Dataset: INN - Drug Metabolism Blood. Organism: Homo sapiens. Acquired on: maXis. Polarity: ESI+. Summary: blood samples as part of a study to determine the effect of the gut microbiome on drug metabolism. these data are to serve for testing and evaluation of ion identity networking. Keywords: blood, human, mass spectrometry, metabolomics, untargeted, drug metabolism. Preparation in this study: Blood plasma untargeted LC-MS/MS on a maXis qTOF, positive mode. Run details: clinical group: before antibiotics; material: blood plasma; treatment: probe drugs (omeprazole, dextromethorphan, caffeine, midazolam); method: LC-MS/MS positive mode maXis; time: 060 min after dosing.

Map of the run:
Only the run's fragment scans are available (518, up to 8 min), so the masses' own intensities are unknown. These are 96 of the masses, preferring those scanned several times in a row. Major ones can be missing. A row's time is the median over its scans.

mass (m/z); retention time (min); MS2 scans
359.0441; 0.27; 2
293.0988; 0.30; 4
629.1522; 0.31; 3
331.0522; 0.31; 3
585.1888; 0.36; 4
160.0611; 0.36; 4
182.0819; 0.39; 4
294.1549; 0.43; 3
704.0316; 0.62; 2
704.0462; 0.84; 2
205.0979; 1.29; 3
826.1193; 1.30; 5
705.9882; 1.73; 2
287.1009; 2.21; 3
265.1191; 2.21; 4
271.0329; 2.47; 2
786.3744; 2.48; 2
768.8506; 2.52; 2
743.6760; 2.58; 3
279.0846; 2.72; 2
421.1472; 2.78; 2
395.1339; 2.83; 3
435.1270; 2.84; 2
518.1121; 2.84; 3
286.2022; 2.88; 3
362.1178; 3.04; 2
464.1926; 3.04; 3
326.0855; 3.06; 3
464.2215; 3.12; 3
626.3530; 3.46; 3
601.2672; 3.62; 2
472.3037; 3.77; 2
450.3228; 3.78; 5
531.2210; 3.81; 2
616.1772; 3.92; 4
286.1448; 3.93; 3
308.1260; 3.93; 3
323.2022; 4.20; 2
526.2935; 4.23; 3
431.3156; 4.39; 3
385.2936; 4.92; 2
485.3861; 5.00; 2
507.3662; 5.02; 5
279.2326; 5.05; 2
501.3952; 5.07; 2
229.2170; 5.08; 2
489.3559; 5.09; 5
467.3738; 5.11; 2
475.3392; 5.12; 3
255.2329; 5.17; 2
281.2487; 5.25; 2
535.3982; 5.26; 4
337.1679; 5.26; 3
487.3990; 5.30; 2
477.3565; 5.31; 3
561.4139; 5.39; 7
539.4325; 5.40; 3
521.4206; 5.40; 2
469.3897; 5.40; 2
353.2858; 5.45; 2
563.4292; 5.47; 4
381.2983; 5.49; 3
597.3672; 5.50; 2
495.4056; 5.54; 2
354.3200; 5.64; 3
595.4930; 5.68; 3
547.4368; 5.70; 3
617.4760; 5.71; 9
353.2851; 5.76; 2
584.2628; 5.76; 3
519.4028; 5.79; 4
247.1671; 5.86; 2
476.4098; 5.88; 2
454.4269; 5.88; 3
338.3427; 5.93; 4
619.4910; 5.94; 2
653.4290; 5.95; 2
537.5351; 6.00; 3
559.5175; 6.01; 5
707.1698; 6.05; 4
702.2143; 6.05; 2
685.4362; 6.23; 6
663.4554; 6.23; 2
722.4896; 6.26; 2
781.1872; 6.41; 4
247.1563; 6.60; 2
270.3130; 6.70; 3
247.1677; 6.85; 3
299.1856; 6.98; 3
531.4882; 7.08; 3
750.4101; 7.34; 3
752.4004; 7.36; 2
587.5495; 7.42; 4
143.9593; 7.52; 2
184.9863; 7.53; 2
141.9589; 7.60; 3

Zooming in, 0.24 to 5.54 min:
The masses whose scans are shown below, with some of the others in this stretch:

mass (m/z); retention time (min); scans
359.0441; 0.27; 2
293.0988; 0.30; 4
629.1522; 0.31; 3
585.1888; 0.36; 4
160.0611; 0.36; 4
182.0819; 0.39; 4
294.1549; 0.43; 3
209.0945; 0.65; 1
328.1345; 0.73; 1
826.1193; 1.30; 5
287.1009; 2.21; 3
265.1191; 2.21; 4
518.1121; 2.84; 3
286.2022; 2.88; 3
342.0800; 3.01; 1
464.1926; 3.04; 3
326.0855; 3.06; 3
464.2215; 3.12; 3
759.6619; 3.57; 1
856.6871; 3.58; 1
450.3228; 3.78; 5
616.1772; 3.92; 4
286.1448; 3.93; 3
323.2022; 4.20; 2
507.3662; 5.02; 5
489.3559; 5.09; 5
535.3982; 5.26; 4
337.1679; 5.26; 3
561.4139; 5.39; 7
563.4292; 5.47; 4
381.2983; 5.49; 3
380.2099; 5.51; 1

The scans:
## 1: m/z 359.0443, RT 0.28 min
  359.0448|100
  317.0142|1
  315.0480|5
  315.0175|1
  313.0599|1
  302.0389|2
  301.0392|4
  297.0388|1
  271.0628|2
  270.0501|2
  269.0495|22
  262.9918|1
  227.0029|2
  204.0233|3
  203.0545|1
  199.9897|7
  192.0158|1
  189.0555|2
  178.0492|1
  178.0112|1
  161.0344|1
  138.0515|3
C18H10F3N2OS+ fits the precursor's mass; [M+H]+ of C18H9F3N2OS. Structure not assigned.
Peak formulas, by exact mass:
359.0448 C18H10F3N2OS+ precursor
315.0175 C16H6F3N2S+
313.0599 C17H8F3N2O+

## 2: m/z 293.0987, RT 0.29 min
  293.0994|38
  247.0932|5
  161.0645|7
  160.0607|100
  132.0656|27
Neutral formula C10H16N2O8 ([M+H]+); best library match EDTA, SMILES C(CN(CC(=O)O)CC(=O)O)N(CC(=O)O)CC(=O)O.
Peak formulas, by exact mass:
293.0994 C10H17N2O8+ precursor
247.0932 C9H15N2O6+
160.0607 C6H10NO4+ (*CCN(CC(=O)O)CC(=O)O)
132.0656 C5H10NO3+

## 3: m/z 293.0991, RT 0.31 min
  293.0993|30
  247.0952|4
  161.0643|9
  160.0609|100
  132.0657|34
Level 2: EDTA | C10H16N2O8 | [M+H]+ | C(=O)(O)CN(CCN(CC(=O)O)CC(=O)O)CC(=O)O.
Peak formulas, by exact mass:
293.0993 C10H17N2O8+ precursor
247.0952 C9H15N2O6+
160.0609 C6H10NO4+ (*CCN(CC(=O)O)CC(=O)O)
132.0657 C5H10NO3+

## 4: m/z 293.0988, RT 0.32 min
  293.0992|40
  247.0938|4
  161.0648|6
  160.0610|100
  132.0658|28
C10H16N2O8, seen as [M+H]+. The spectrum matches EDTA, O=C(O)CN(CCN(CC(=O)O)CC(=O)O)CC(=O)O (MSI level 2).
Peak formulas, by exact mass:
293.0992 C10H17N2O8+ precursor
247.0938 C9H15N2O6+
160.0610 C6H10NO4+ (*CCN(CC(=O)O)CC(=O)O)
132.0658 C5H10NO3+

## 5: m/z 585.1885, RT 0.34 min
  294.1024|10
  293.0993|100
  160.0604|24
Comes out with scan 2, and the two masses fit one molecule, C10H16N2O8, as [M+H]+ there and [2M+H]+ here. That would make the ion C20H33N4O16+.
Peak formulas, by exact mass:
160.0604 C6H10NO4+

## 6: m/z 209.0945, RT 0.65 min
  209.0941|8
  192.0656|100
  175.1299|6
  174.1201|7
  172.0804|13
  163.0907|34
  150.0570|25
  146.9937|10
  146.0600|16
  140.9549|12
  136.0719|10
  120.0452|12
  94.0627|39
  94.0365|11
Tentatively Kynurenine, Nc1ccccc1C(=O)CC(N)C(=O)O (C10H12N2O3, [M+H]+). A better scan would help confirm this. (p = 0.60).
Peak formulas, by exact mass:
209.0941 C10H13N2O3+ precursor
192.0656 C10H10NO3+
146.0600 C9H8NO+
120.0452 C7H6NO+
Structure candidates for C10H12N2O3 [M+H]+, most likely first:
Kynurenine, Nc1ccccc1C(=O)CC(N)C(=O)O, p=60%
other, p=40%

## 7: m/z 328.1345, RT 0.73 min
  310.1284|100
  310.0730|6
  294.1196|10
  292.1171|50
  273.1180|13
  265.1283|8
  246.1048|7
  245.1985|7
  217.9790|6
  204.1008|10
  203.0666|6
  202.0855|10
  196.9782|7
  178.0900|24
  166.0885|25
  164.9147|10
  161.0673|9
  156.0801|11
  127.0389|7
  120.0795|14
Ranked ion formulas (unconfirmed): C19H22NO2S+ 0.09. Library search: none.

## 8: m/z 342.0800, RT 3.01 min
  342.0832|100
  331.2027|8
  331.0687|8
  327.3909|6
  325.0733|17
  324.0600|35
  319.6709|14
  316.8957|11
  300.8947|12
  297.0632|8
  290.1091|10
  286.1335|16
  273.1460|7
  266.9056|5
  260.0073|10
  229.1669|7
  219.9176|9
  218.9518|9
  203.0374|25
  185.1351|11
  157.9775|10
Best ion formula, uncertain: C18H14ClFN3O+. A better scan would help confirm this.

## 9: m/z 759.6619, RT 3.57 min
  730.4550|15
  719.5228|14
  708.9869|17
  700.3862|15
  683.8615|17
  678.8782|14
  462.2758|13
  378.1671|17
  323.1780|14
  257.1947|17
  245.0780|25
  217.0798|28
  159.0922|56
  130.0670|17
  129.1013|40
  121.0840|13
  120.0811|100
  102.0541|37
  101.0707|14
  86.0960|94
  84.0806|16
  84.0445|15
By mass alone: 102.0541 C4H8NO2+, 101.0707 C4H9N2O+, 86.0960 C5H12N+, 84.0806 C5H10N+. Commonly read as 86.0960 (leucine or isoleucine immonium), 84.0806 (lysine or pipecolate immonium), though other structures fit. Ranked ion formulas (unconfirmed): C47H87N2O5+ 0.08. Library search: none.

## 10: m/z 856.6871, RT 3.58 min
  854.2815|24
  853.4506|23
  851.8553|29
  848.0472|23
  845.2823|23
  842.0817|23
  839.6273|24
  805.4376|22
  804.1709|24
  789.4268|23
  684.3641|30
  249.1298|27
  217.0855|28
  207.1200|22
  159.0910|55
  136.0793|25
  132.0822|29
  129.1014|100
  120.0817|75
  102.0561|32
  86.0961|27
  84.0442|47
By mass alone: 102.0561 C4H8NO2+, 86.0961 C5H12N+. Commonly read as 86.0961 (leucine or isoleucine immonium), though other structures fit. No confident formula. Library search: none.

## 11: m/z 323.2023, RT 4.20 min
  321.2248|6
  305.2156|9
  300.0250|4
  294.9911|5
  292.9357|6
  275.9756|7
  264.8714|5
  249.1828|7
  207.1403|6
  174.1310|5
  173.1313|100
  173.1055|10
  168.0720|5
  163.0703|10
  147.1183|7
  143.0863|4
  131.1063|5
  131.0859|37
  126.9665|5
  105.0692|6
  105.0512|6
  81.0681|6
Ion formula C22H27O2+; adduct and structure open. A better scan would help confirm this. (p = 0.93).
Peak formulas, by exact mass:
207.1403 C13H19O2+
173.1313 C13H17+
147.1183 C11H15+
143.0863 C11H11+
131.1063 C7H15O2+
131.0859 C10H11+
105.0692 C8H9+
81.0681 C6H9+

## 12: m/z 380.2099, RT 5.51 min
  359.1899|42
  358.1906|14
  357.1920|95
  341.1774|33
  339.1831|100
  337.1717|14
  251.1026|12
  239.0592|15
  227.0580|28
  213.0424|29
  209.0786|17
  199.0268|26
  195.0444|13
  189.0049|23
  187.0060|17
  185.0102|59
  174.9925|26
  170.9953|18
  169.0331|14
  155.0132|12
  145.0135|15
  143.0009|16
Likely metal adduct ion. (p = 0.67)

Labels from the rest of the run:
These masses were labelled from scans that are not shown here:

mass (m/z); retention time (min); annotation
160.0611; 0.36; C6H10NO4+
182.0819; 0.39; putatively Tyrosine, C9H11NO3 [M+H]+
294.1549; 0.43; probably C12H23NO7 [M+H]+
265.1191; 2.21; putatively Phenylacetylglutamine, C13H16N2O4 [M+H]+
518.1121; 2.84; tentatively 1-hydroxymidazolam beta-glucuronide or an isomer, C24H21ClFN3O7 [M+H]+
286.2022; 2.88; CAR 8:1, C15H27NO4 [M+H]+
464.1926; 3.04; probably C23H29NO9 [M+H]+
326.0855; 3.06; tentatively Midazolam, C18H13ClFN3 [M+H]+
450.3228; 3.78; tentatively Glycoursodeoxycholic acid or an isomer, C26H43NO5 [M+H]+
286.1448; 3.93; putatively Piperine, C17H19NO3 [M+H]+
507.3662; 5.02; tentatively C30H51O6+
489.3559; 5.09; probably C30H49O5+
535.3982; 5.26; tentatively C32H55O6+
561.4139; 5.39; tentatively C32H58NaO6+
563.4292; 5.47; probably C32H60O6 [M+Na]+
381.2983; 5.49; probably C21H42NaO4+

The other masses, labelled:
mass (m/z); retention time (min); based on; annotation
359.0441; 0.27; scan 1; probably C18H9F3N2OS [M+H]+
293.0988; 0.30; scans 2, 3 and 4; putatively EDTA, C10H16N2O8 [M+H]+, usually a lab contaminant
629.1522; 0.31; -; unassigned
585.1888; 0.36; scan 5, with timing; probably [2M+H]+ of the molecule that gives 293.0988 (putatively EDTA), usually a lab contaminant
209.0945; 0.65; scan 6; tentatively Kynurenine, C10H12N2O3 [M+H]+
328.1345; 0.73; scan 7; unassigned
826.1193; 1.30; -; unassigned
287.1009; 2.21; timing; probably [M+Na]+ of the molecule that gives 265.1191 (putatively Phenylacetylglutamine)
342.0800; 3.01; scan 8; tentatively C18H14ClFN3O+
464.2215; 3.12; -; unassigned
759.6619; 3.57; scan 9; unassigned
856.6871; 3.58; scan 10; unassigned
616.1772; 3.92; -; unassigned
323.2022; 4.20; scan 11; probably C22H27O2+
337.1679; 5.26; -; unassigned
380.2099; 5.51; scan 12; probably a metal adduct ion

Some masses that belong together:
- At 0.30 min, 2 masses probably come from one molecule, putatively EDTA (C10H16N2O8), usually a lab contaminant: 293.0988 [M+H]+ and 585.1888 [2M+H]+.
- At 2.21 min, 2 masses probably come from one molecule, putatively Phenylacetylglutamine (C13H16N2O4): 265.1191 [M+H]+ and 287.1009 [M+Na]+.